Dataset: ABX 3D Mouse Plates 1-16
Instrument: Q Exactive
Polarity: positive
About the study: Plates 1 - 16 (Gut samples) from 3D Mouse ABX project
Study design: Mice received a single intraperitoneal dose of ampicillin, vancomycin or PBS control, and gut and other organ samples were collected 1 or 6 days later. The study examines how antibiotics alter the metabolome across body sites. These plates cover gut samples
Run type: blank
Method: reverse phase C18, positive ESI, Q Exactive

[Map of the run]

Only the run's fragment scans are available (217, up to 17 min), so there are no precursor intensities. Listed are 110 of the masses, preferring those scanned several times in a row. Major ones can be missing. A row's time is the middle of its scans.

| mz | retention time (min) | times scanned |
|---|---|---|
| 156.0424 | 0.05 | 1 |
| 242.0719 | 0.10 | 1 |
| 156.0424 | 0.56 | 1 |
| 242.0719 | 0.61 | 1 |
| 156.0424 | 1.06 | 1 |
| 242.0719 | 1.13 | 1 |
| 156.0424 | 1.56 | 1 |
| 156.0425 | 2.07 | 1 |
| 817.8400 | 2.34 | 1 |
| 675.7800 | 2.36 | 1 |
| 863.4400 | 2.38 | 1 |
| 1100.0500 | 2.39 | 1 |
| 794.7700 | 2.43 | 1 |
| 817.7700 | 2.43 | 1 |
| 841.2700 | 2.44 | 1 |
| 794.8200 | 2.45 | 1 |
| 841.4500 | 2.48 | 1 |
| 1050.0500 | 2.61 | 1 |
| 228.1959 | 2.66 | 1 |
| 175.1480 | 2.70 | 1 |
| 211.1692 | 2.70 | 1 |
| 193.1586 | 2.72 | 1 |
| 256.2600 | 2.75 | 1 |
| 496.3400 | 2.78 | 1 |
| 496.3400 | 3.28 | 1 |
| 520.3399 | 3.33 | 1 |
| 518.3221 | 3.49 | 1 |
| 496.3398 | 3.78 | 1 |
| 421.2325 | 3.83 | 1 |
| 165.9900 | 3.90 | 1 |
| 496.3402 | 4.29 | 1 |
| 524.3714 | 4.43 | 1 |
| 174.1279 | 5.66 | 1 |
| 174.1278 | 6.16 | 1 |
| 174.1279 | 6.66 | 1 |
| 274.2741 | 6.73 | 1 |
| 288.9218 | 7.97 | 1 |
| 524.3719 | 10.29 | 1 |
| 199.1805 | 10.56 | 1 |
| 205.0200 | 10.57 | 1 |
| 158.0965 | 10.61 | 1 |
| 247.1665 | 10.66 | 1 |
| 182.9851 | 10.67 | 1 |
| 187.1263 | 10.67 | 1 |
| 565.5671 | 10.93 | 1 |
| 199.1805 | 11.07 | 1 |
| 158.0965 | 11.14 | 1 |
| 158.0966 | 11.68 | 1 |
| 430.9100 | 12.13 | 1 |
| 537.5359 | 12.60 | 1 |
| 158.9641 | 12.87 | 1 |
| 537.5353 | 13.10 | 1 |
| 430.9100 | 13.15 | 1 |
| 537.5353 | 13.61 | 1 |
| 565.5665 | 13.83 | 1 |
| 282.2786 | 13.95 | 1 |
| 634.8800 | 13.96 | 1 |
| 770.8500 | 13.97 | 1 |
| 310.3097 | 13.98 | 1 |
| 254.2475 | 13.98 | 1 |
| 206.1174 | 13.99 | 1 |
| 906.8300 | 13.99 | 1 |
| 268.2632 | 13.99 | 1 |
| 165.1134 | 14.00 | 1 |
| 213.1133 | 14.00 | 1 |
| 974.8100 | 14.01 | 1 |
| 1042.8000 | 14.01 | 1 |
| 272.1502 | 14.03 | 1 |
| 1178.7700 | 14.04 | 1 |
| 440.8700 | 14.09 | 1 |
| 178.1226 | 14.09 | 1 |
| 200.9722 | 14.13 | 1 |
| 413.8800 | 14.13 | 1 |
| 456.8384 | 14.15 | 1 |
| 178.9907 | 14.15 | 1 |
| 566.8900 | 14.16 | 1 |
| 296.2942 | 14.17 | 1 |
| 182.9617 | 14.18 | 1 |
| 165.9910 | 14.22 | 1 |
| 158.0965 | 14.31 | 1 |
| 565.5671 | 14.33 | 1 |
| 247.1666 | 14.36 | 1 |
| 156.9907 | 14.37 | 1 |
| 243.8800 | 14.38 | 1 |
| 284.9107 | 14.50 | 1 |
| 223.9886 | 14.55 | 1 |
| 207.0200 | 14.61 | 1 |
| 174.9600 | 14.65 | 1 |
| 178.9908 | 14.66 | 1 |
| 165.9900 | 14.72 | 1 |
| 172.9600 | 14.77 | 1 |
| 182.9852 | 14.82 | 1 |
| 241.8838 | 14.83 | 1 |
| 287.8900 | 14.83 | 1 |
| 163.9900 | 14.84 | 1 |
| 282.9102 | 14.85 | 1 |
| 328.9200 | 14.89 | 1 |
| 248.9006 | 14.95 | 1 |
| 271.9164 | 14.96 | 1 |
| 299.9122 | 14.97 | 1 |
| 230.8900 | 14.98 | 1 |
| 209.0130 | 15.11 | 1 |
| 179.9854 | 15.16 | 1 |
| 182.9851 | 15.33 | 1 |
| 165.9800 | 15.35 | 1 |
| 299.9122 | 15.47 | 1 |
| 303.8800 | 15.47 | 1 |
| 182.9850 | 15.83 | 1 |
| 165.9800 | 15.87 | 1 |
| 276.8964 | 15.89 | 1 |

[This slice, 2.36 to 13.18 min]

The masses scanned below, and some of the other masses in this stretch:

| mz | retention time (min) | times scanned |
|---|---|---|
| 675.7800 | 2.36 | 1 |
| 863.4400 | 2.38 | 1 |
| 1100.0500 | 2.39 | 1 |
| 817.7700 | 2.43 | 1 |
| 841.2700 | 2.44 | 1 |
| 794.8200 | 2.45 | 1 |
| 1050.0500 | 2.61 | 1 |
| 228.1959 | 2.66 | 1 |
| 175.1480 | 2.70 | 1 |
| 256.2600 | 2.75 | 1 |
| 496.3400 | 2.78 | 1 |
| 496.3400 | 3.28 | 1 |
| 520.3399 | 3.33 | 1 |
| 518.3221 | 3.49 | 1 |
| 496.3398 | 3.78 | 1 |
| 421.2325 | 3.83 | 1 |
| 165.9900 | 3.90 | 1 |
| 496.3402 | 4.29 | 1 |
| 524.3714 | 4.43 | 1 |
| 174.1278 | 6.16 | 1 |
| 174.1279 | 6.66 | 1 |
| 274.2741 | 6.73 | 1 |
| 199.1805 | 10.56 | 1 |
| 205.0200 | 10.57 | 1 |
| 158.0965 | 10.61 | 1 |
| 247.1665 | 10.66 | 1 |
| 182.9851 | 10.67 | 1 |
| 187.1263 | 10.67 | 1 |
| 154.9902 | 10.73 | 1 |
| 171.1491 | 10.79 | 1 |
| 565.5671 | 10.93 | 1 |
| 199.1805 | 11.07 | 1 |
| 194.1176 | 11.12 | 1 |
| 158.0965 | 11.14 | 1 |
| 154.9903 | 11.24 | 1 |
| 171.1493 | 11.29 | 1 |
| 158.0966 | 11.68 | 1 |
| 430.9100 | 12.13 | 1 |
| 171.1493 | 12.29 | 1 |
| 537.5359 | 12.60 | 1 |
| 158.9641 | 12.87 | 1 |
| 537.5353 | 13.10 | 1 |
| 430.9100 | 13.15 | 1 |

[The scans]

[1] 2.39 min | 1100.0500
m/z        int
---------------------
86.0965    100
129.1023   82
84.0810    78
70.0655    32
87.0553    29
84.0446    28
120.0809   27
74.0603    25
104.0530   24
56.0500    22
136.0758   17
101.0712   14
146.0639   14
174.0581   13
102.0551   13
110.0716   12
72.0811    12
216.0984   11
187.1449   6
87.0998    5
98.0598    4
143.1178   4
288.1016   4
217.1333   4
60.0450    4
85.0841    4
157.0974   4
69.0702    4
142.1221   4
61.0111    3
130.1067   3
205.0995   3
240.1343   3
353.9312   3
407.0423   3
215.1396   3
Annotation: Low-mass fragments fit 136.0758 C8H10NO+, 129.1023 C6H13N2O+, 120.0809 C8H10N+, 102.0551 C4H8NO2+, 101.0712 C4H9N2O+, 87.0553 C3H7N2O+, 86.0965 C5H12N+, 84.0810 C5H10N+, 84.0446 C4H6NO+, 74.0603 C3H8NO+, 72.0811 C4H10N+, 70.0655 C4H8N+, 56.0500 C3H6N+. Possible markers: 136.0758 (tyrosine immonium), 120.0809 (phenylalanine immonium), 86.0965 (leucine or isoleucine immonium). No confident formula. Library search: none.

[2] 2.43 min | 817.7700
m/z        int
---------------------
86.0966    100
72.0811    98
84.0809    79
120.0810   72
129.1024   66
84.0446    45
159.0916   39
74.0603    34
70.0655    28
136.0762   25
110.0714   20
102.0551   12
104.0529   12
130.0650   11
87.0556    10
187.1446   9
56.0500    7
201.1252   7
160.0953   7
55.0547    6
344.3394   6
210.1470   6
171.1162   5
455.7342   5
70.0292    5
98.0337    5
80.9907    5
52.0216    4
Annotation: Low-mass fragments fit 159.0916 C10H11N2+, 136.0762 C8H10NO+, 130.0650 C9H8N+, 129.1024 C6H13N2O+, 120.0810 C8H10N+, 110.0714 C5H8N3+, 102.0551 C4H8NO2+, 87.0556 C3H7N2O+, 86.0966 C5H12N+, 84.0809 C5H10N+, 84.0446 C4H6NO+, 74.0603 C3H8NO+, 72.0811 C4H10N+, 70.0655 C4H8N+, 70.0292 C3H4NO+, 56.0500 C3H6N+, 55.0547 C4H7+. Possible markers: 159.0916 (tryptophan immonium), 136.0762 (tyrosine immonium), 120.0810 (phenylalanine immonium). No confident formula. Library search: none.

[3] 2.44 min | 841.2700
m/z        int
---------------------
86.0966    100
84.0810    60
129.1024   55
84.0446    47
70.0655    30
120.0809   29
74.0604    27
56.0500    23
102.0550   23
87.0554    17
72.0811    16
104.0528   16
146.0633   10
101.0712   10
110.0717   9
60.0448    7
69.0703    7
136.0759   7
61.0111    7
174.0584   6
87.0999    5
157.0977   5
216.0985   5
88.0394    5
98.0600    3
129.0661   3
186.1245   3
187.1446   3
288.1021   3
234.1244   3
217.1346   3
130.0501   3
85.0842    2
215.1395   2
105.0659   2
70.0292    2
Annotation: Low-mass fragments fit 157.0977 C7H13N2O2+, 136.0759 C8H10NO+, 129.1024 C6H13N2O+, 120.0809 C8H10N+, 102.0550 C4H8NO2+, 101.0712 C4H9N2O+, 87.0554 C3H7N2O+, 86.0966 C5H12N+, 84.0810 C5H10N+, 84.0446 C4H6NO+, 74.0604 C3H8NO+, 72.0811 C4H10N+, 70.0655 C4H8N+, 69.0703 C5H9+, 60.0448 C2H6NO+, 56.0500 C3H6N+. Possible markers: 120.0809 (phenylalanine immonium), 86.0966 (leucine or isoleucine immonium), 84.0810 (lysine or pipecolate immonium). No confident formula. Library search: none.

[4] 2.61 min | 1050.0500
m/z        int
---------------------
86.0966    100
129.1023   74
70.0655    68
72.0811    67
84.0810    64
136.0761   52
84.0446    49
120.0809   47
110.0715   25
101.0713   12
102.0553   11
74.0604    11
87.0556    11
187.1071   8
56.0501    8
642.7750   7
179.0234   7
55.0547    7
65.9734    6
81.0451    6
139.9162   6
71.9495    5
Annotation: Low-mass fragments fit 136.0761 C8H10NO+, 129.1023 C6H13N2O+, 120.0809 C8H10N+, 110.0715 C5H8N3+, 102.0553 C4H8NO2+, 101.0713 C4H9N2O+, 87.0556 C3H7N2O+, 86.0966 C5H12N+, 84.0810 C5H10N+, 84.0446 C4H6NO+, 81.0451 C4H5N2+, 74.0604 C3H8NO+, 72.0811 C4H10N+, 70.0655 C4H8N+, 56.0501 C3H6N+, 55.0547 C4H7+. Possible markers: 136.0761 (tyrosine immonium), 120.0809 (phenylalanine immonium), 110.0715 (histidine immonium). No confident formula. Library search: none.

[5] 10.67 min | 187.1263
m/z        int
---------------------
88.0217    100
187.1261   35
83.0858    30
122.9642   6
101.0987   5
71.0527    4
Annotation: [M+H]+ of C9H18N2S; best candidate, uncertain: 3-cyclohexyl-1,1-dimethylthiourea, CN(C)C(=S)NC1CCCCC1.
Annotated peaks: 83.0858: C6H11+; 88.0217: C3H6NS+; 187.1261: C9H19N2S+ (precursor)
Chance of each structure for C9H18N2S [M+H]+: 3-cyclohexyl-1,1-dimethylthiourea, CN(C)C(=S)NC1CCCCC1, p=53%; none of these, p=47%

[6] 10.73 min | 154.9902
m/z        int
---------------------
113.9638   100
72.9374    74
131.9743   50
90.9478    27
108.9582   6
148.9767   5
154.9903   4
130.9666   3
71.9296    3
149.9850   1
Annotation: Likely inorganic or metal-containing ion.

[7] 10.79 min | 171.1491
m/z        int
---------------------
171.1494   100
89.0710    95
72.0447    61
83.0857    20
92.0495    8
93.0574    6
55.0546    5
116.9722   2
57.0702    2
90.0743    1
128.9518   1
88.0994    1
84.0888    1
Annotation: C9H19N2O+; most likely C9H18N2O as [M+H]+. No structure assigned.
Annotated peaks: 55.0546: C4H7+; 72.0447: C3H6NO+; 83.0857: C6H11+; 89.0710: C3H9N2O+; 92.0495: C6H6N+; 171.1494: C9H19N2O+ (precursor)
Chance of each structure for C9H18N2O [M+H]+: 3-Cyclohexyl-1,1-dimethylurea, CN(C)C(=O)NC1CCCCC1, p=14%; none of these, p=86%

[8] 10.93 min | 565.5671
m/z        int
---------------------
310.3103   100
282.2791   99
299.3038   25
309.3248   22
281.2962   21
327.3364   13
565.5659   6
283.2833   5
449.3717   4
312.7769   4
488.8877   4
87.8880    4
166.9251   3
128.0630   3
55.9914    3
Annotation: Tentatively N-[2-(hexadecanoylamino)ethyl]octadecanamide, CCCCCCCCCCCCCCCCCC(=O)NCCNC(=O)CCCCCCCCCCCCCCC or a related isomer (C36H72N2O2, [M+H]+). Likely class: Fatty Acyls.
Annotated peaks: 281.2962: C18H37N2+; 282.2791: C18H36NO+; 310.3103: C20H40NO+; 327.3364: C20H43N2O+; 565.5659: C36H73N2O2+ (precursor)
Chance of each structure for C36H72N2O2 [M+H]+: N-[2-(hexadecanoylamino)ethyl]octadecanamide, CCCCCCCCCCCCCCCCCC(=O)NCCNC(=O)CCCCCCCCCCCCCCC, p=43%; none of these, p=57%

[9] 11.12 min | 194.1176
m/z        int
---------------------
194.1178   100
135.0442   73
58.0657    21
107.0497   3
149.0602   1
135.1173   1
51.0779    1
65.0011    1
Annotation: Tentatively (4-carboxyphenyl)methyl-trimethylazanium, C[N+](C)(C)Cc1ccc(C(=O)O)cc1 or a related isomer (C11H16NO2, [M]+).
Annotated peaks: 58.0657: C3H8N+; 107.0497: C7H7O+; 135.0442: C8H7O2+; 194.1178: C11H16NO2+ (precursor)
Chance of each structure for C11H16NO2 [M]+: (4-carboxyphenyl)methyl-trimethylazanium, C[N+](C)(C)Cc1ccc(C(=O)O)cc1, p=47%; (3-carboxyphenyl)methyl-trimethylazanium, C[N+](C)(C)Cc1cccc(C(=O)O)c1, p=6%; none of these, p=47%

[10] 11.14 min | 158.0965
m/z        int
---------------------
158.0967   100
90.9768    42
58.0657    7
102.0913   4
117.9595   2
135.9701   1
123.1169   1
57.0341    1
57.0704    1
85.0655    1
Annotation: Low-mass fragments fit 58.0657 C3H8N+. No confident formula. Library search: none.

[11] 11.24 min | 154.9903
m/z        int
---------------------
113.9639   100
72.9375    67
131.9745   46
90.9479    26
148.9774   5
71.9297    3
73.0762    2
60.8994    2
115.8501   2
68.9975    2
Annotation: Likely inorganic or metal-containing ion.

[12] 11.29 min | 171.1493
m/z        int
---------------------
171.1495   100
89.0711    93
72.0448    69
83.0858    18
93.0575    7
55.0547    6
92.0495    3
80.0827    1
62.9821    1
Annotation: C9H19N2O+; most likely C9H18N2O as [M+H]+. No structure assigned.
Annotated peaks: 55.0547: C4H7+; 72.0448: C3H6NO+; 83.0858: C6H11+; 89.0711: C3H9N2O+; 171.1495: C9H19N2O+ (precursor)
Chance of each structure for C9H18N2O [M+H]+: 3-Cyclohexyl-1,1-dimethylurea, CN(C)C(=O)NC1CCCCC1, p=14%; none of these, p=86%

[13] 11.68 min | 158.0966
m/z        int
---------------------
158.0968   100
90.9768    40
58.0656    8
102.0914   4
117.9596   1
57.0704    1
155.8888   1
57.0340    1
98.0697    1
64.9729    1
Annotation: No confident formula. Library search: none.

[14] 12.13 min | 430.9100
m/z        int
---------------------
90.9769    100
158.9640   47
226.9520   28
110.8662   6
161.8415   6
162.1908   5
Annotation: Likely salt cluster ion.

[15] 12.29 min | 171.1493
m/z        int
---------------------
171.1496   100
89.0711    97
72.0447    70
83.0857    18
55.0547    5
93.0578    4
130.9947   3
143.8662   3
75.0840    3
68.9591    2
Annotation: C9H19N2O+; most likely C9H18N2O as [M+H]+. No structure assigned.
Annotated peaks: 55.0547: C4H7+; 72.0447: C3H6NO+; 83.0857: C6H11+; 89.0711: C3H9N2O+; 171.1496: C9H19N2O+ (precursor)
Chance of each structure for C9H18N2O [M+H]+: 3-Cyclohexyl-1,1-dimethylurea, CN(C)C(=O)NC1CCCCC1, p=14%; none of these, p=86%

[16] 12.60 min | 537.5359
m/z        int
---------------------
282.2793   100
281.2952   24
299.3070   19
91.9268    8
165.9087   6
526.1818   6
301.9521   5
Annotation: Tentatively N-[2-(hexadecanoylamino)ethyl]hexadecanamide, CCCCCCCCCCCCCCCC(=O)NCCNC(=O)CCCCCCCCCCCCCCC or a related isomer (C34H68N2O2, [M+H]+). Likely class: Fatty Acyls.
Annotated peaks: 281.2952: C18H37N2+; 282.2793: C18H36NO+; 299.3070: C18H39N2O+
Chance of each structure for C34H68N2O2 [M+H]+: N-[2-(hexadecanoylamino)ethyl]hexadecanamide, CCCCCCCCCCCCCCCC(=O)NCCNC(=O)CCCCCCCCCCCCCCC, p=42%; 2-hexyl-N-[2-(2-hexyldecanoylamino)ethyl]decanamide, CCCCCCCCC(CCCCCC)C(=O)NCCNC(=O)C(CCCCCC)CCCCCCCC, p=4%; none of these, p=54%

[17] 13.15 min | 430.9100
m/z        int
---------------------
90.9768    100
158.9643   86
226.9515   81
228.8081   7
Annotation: Likely salt cluster ion.

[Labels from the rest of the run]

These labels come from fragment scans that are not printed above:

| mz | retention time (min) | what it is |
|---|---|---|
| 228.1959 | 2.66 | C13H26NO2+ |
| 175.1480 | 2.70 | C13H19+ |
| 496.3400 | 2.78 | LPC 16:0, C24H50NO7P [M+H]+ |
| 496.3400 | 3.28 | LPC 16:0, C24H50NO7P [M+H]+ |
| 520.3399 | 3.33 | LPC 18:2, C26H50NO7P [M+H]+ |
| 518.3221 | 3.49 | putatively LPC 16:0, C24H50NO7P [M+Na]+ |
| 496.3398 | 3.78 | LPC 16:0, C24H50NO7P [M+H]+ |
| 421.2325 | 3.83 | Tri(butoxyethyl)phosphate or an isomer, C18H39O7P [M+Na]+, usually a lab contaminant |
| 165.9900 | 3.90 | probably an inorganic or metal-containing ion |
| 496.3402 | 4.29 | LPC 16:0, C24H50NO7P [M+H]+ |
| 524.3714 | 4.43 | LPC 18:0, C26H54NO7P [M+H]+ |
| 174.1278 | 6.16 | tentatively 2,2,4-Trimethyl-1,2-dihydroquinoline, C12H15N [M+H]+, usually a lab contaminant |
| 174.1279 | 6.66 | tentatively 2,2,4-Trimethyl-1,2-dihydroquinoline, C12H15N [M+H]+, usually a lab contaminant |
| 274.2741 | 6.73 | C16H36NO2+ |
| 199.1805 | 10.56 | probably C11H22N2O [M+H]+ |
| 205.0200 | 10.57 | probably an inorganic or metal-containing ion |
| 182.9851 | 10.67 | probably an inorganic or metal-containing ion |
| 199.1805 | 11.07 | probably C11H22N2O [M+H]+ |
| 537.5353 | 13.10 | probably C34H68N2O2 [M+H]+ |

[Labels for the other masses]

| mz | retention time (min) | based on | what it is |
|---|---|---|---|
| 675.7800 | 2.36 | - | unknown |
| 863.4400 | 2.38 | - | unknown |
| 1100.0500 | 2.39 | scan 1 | unknown |
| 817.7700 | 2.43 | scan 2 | unknown |
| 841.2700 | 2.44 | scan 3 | unknown |
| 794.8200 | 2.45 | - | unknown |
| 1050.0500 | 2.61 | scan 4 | unknown |
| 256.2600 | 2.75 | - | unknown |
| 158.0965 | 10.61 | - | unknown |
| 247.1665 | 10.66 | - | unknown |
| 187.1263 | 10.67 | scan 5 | tentatively 3-cyclohexyl-1,1-dimethylthiourea, C9H18N2S [M+H]+ |
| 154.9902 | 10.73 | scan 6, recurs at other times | probably an inorganic or metal-containing ion (perhaps background, or a peak's tail) |
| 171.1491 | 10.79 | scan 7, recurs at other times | probably C9H18N2O [M+H]+ (perhaps background, or a peak's tail) |
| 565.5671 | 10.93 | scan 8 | tentatively N-[2-(hexadecanoylamino)ethyl]octadecanamide or an isomer, C36H72N2O2 [M+H]+, usually a lab contaminant |
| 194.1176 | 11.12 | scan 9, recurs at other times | tentatively (4-carboxyphenyl)methyl-trimethylazanium or an isomer, C11H16NO2 [M]+, usually a lab contaminant (perhaps background, or a peak's tail) |
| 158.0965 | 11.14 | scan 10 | unknown |
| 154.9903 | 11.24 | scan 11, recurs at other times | probably an inorganic or metal-containing ion (perhaps background, or a peak's tail) |
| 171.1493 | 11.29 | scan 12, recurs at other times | probably C9H18N2O [M+H]+ (perhaps background, or a peak's tail) |
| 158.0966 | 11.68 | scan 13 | unknown |
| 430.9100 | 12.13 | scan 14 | probably a salt cluster ion |
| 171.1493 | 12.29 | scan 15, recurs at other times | probably C9H18N2O [M+H]+ (perhaps background, or a peak's tail) |
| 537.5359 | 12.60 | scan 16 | tentatively N-[2-(hexadecanoylamino)ethyl]hexadecanamide or an isomer, C34H68N2O2 [M+H]+, usually a lab contaminant |
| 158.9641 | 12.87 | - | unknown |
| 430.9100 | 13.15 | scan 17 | probably a salt cluster ion |